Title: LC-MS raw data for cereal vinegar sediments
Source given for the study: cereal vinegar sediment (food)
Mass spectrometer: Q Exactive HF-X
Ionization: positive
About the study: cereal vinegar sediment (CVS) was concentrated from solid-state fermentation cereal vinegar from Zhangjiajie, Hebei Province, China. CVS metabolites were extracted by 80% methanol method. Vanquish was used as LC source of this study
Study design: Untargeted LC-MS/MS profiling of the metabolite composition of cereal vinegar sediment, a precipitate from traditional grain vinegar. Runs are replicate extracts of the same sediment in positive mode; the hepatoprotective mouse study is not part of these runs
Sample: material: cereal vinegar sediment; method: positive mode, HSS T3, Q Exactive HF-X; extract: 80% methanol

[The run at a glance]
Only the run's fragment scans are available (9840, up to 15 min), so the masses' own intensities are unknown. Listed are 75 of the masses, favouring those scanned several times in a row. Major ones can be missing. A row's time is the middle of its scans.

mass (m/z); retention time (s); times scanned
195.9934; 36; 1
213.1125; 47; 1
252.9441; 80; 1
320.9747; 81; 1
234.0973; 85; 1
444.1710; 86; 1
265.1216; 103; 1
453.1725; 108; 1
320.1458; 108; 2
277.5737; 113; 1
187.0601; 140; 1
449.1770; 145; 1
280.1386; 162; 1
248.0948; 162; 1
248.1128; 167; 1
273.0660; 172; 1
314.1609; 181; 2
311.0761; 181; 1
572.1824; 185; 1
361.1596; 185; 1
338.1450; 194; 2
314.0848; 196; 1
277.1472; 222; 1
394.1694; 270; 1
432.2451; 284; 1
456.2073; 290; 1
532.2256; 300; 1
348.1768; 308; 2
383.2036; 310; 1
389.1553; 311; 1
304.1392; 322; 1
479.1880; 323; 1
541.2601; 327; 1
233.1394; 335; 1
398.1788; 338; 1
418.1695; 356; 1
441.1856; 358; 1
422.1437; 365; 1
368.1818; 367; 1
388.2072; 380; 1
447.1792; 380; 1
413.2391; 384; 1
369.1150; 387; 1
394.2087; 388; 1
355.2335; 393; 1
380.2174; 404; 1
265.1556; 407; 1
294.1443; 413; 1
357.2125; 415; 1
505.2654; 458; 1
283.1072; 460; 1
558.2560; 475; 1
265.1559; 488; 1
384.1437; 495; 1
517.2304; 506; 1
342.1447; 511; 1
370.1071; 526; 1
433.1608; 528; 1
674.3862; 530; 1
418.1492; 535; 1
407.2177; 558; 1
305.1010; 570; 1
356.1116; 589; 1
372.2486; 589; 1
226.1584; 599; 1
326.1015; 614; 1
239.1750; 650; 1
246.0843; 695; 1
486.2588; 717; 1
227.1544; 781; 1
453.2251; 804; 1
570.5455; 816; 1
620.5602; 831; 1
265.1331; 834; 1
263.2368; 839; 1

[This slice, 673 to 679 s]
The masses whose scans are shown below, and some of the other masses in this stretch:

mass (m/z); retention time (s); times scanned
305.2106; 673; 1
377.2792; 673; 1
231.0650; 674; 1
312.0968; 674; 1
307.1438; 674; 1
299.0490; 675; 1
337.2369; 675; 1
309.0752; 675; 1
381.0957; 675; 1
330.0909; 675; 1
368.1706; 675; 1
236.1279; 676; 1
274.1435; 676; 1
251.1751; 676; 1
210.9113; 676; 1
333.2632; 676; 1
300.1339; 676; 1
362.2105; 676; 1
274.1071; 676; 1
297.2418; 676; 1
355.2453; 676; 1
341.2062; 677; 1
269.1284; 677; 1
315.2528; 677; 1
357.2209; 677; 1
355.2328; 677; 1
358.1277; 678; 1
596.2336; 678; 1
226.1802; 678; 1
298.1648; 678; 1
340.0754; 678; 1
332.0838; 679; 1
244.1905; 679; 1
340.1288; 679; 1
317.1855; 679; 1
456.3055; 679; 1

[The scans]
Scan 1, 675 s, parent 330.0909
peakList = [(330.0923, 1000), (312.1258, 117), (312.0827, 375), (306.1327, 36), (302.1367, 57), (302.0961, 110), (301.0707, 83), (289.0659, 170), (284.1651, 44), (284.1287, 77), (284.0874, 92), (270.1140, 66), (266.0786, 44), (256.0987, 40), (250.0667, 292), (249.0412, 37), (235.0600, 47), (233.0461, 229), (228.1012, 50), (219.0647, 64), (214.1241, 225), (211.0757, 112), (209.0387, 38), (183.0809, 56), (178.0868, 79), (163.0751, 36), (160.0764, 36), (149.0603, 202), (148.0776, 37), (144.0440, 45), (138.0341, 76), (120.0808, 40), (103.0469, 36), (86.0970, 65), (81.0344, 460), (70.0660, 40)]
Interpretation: Probably not a sample metabolite as such: calcium adduct ion, CaC12H22N2O4S+. Confidence 0.52.

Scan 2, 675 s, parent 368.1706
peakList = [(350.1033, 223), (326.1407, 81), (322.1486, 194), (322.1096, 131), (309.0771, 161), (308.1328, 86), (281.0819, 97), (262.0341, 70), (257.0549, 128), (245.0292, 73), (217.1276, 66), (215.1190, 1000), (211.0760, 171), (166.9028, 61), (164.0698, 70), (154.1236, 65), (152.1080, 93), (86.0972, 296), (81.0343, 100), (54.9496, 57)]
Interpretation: Fragments with one fitting formula: 154.1236 C9H16NO+, 152.1080 C9H14NO+, 86.0972 C5H12N+, 81.0343 C5H5O+. Possible markers: 86.0972 (leucine or isoleucine immonium). Formula: undetermined. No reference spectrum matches.

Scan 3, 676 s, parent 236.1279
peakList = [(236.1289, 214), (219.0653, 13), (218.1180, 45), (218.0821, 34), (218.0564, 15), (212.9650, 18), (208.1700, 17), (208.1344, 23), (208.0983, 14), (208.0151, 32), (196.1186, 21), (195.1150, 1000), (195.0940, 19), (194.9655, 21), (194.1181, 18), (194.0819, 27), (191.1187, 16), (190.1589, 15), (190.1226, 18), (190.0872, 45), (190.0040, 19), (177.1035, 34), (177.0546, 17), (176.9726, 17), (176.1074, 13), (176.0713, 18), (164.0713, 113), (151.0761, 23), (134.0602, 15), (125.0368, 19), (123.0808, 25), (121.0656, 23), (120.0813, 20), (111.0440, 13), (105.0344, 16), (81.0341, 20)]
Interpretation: Tentative composition C13H18NO3+. This ion alone may not settle the call. Much of the strong signal is not assigned to this ion.

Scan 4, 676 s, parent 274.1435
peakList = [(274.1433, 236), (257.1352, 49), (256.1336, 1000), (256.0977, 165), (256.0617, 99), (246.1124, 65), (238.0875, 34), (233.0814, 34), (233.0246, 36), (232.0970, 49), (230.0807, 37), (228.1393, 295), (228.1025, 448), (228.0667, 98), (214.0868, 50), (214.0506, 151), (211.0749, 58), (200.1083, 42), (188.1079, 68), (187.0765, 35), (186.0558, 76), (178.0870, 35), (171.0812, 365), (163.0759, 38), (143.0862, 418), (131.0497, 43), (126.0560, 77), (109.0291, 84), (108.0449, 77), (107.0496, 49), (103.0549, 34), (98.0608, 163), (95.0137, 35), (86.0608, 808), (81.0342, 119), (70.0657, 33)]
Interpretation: Ion C16H20NO3+, likely [M+H]+ of C16H19NO3; structure open. Confidence 0.86.
Fragment ions: m/z 81.0342 C5H5O+; m/z 86.0608 C4H8NO+; m/z 98.0608 C5H8NO+; m/z 107.0496 C7H7O+; m/z 108.0449 C6H6NO+; m/z 109.0291 C6H5O2+; m/z 126.0560 C6H8NO2+; m/z 131.0497 C9H7O+; m/z 143.0862 C11H11+; m/z 171.0812 C12H11O+; m/z 186.0558 C11H8NO2+; m/z 188.1079 C12H14NO+; m/z 200.1083 C13H14NO+; m/z 214.0868 C13H12NO2+; m/z 228.1025 C14H14NO2+; m/z 228.1393 C15H18NO+; m/z 232.0970 C13H14NO3+; m/z 256.1336 C16H18NO2+; m/z 274.1433 precursor

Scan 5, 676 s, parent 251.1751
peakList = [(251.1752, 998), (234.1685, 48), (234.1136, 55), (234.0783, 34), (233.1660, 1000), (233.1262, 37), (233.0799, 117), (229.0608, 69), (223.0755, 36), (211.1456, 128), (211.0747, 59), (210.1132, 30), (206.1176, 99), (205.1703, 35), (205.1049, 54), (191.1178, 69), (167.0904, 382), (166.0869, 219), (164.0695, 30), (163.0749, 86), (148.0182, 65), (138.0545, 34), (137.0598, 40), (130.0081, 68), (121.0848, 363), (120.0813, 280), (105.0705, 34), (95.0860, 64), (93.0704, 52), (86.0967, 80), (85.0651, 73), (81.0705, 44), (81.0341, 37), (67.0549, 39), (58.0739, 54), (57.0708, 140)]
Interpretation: Composition C14H23N2O2+; not identified further. Confidence 0.98.
Fragment ions: m/z 57.0708 C4H9+; m/z 81.0705 C6H9+; m/z 85.0651 C5H9O+; m/z 86.0967 C5H12N+; m/z 93.0704 C7H9+; m/z 95.0860 C7H11+; m/z 120.0813 C8H10N+; m/z 137.0598 C8H9O2+; m/z 166.0869 C9H12NO2+; m/z 191.1178 C11H15N2O+; m/z 206.1176 C12H16NO2+; m/z 211.1456 C11H19N2O2+; m/z 233.1660 C14H21N2O+; m/z 251.1752 precursor

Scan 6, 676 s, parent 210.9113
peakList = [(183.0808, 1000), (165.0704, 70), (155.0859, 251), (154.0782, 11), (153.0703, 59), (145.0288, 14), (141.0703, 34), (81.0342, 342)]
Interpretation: Formula: undetermined. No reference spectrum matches.

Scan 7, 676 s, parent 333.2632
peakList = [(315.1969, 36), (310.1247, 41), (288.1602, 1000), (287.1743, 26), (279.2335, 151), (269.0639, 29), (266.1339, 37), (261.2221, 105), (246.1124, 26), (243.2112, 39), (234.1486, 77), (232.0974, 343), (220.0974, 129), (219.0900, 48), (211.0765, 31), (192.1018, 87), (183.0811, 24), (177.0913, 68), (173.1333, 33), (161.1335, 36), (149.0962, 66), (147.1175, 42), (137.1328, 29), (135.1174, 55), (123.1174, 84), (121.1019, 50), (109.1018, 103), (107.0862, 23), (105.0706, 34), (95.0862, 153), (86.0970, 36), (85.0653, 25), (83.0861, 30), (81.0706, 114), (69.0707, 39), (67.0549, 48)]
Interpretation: Tentative composition C18H37O5+. This ion alone may not settle the call. Much of the strong signal is not assigned to this ion.

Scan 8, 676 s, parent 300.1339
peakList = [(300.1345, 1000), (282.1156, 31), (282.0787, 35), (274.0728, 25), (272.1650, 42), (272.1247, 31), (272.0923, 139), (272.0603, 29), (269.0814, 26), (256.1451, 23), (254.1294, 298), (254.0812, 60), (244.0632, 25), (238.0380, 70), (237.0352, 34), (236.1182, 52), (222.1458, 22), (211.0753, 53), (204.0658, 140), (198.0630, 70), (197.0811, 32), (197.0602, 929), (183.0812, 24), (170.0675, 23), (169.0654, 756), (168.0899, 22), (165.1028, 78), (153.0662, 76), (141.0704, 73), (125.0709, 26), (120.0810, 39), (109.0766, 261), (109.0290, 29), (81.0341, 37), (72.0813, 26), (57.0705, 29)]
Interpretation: Formula C16H17N3O3 ([M+H]+), rings plus double bonds: 10. No structure assigned.
Fragment ions: m/z 109.0766 C6H9N2+; m/z 120.0810 C8H10N+; m/z 141.0704 C11H9+; m/z 153.0662 C7H9N2O2+; m/z 165.1028 C9H13N2O+; m/z 169.0654 C12H9O+; m/z 197.0602 C13H9O2+; m/z 204.0658 C11H10NO3+; m/z 254.1294 C15H16N3O+; m/z 300.1345 precursor

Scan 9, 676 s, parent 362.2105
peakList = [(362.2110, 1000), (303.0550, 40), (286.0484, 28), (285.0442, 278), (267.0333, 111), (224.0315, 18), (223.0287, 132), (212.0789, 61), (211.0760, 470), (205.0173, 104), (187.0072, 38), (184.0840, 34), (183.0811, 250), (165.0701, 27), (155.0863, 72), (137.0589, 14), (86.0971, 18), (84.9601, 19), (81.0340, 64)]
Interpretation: Fragments with one fitting formula: 155.0863 C12H11+, 81.0340 C5H5O+. Formula: undetermined. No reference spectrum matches.

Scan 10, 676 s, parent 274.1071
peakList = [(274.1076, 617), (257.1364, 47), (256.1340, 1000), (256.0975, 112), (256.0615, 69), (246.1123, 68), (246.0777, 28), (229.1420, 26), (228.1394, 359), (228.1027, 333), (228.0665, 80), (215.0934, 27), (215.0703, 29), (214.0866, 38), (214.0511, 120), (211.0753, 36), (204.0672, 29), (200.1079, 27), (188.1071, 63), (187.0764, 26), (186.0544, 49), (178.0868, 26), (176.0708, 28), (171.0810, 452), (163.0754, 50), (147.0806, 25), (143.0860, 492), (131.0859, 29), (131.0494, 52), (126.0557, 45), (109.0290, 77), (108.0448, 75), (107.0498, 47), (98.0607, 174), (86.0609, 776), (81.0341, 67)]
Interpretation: Ion C15H16NO4+, likely [M+H]+ of C15H15NO4; structure open. Confidence 0.82.
Fragment ions: m/z 81.0341 C5H5O+; m/z 86.0609 C4H8NO+; m/z 98.0607 C5H8NO+; m/z 107.0498 C7H7O+; m/z 108.0448 C6H6NO+; m/z 109.0290 C6H5O2+; m/z 126.0557 C6H8NO2+; m/z 131.0494 C9H7O+; m/z 143.0860 C11H11+; m/z 163.0754 C10H11O2+; m/z 171.0810 C12H11O+; m/z 188.1071 C12H14NO+; m/z 214.0511 C12H8NO3+; m/z 228.0665 C13H10NO3+; m/z 228.1027 C14H14NO2+; m/z 256.0975 C15H14NO3+; m/z 274.1076 precursor

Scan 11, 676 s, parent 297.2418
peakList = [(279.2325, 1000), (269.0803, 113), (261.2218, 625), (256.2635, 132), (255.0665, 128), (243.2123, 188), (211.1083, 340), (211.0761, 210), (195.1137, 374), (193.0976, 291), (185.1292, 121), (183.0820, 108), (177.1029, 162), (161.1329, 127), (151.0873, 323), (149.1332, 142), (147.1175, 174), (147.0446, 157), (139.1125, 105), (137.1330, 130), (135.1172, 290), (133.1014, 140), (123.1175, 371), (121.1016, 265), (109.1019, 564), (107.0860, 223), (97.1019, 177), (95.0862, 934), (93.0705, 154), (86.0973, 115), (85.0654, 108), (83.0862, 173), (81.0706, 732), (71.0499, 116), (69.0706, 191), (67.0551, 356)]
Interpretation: Precursor loses H2O to 279.2325, 2 H2O to 261.2218, 3 H2O to 243.2123. Fragments with one fitting formula: 149.1332 C11H17+, 139.1125 C9H15O+, 137.1330 C10H17+, 135.1172 C10H15+, 123.1175 C9H15+, 121.1016 C9H13+, 109.1019 C8H13+, 107.0860 C8H11+, 97.1019 C7H13+, 95.0862 C7H11+, 93.0705 C7H9+, 86.0973 C5H12N+, 85.0654 C5H9O+, 83.0862 C6H11+, 81.0706 C6H9+, 71.0499 C4H7O+, 69.0706 C5H9+, 67.0551 C5H7+. Formula: undetermined. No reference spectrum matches.

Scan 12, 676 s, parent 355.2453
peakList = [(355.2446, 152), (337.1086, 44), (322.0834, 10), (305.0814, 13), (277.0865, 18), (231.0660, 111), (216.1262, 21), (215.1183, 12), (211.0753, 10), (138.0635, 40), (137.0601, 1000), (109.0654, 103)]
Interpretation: Fragments with one fitting formula: 109.0654 C7H9O+. Formula: undetermined. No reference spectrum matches.

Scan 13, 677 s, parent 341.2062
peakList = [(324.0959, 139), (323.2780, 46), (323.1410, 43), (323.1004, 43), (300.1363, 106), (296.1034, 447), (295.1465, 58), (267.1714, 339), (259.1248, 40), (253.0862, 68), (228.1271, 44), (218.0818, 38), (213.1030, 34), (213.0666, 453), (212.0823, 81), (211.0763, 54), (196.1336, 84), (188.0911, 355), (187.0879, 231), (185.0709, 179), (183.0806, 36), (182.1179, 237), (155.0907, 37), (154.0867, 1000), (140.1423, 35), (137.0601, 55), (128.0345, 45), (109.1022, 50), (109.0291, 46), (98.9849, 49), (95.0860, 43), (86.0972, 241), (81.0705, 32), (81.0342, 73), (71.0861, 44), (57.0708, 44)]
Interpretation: Fragments with one fitting formula: 154.0867 C8H12NO2+, 86.0972 C5H12N+, 81.0342 C5H5O+. Possible markers: 86.0972 (leucine or isoleucine immonium). Formula: undetermined. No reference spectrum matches.

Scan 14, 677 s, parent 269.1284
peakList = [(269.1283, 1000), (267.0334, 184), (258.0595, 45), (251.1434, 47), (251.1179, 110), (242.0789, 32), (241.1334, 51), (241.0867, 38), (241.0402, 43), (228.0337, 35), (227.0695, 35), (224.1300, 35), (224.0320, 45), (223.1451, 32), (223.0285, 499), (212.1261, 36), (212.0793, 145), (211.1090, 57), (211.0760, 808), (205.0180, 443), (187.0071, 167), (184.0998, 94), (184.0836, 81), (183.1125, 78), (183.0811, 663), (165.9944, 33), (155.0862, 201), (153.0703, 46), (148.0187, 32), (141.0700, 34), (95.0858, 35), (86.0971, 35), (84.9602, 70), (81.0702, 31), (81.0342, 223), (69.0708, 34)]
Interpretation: Composition C16H17N2O2+; not identified further. This ion alone may not settle the call. Confidence 0.92.
Fragment ions: m/z 69.0708 C5H9+; m/z 81.0342 C5H5O+; m/z 95.0858 C7H11+; m/z 141.0700 C11H9+; m/z 153.0703 C12H9+; m/z 155.0862 C12H11+; m/z 183.0811 C13H11O+; m/z 184.0998 C12H12N2+•; m/z 211.0760 C14H11O2+; m/z 269.1283 precursor

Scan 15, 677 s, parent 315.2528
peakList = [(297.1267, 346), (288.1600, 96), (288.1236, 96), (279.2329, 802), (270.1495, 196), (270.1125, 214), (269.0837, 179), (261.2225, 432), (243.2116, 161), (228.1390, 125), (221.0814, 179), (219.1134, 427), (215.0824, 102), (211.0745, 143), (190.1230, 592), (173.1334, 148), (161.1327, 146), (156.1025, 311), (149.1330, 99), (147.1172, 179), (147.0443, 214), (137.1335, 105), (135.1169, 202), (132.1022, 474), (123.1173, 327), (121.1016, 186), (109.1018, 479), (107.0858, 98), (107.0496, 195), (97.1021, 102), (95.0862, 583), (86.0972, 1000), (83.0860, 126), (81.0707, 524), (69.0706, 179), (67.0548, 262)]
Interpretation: Precursor loses 2 H2O to 279.2329, 3 H2O to 261.2225. Fragments with one fitting formula: 137.1335 C10H17+, 123.1173 C9H15+, 109.1018 C8H13+, 107.0858 C8H11+, 107.0496 C7H7O+, 97.1021 C7H13+, 95.0862 C7H11+, 86.0972 C5H12N+, 83.0860 C6H11+, 81.0707 C6H9+, 69.0706 C5H9+, 67.0548 C5H7+. Possible markers: 86.0972 (leucine or isoleucine immonium). Formula: undetermined. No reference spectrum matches.

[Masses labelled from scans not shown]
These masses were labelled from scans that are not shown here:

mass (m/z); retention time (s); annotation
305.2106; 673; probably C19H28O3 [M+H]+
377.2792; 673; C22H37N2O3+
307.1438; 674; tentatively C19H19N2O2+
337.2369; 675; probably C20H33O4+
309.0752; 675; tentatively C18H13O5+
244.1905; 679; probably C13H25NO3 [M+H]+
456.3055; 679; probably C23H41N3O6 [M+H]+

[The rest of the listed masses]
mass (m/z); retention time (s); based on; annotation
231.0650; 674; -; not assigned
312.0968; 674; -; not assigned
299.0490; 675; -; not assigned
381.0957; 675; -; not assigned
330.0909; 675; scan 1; probably a calcium adduct ion
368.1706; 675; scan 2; not assigned
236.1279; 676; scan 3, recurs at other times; tentatively C13H18NO3+ (the spectrum may be mixed) (perhaps background, or a peak's tail)
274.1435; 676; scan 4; probably C16H19NO3 [M+H]+
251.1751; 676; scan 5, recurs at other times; C14H23N2O2+ (perhaps background, or a peak's tail)
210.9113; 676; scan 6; not assigned
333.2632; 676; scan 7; tentatively C18H37O5+ (the spectrum may be mixed)
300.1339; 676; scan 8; probably C16H17N3O3 [M+H]+
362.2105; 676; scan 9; not assigned
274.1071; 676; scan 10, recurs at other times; probably C15H15NO4 [M+H]+ (perhaps background, or a peak's tail)
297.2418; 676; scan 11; not assigned
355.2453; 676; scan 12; not assigned
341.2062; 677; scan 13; not assigned
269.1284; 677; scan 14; probably C16H17N2O2+
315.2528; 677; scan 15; not assigned
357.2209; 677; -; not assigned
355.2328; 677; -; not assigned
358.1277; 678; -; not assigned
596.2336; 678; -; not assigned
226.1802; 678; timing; probably [M+H-H2O]+ of the molecule that gives 244.1905 (C13H25NO3)
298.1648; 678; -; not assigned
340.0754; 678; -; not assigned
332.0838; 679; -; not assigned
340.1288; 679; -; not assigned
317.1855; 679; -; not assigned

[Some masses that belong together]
- At 679 s, 2 masses probably come from one molecule, C13H25NO3: 244.1905 [M+H]+ and 226.1802 [M+H-H2O]+.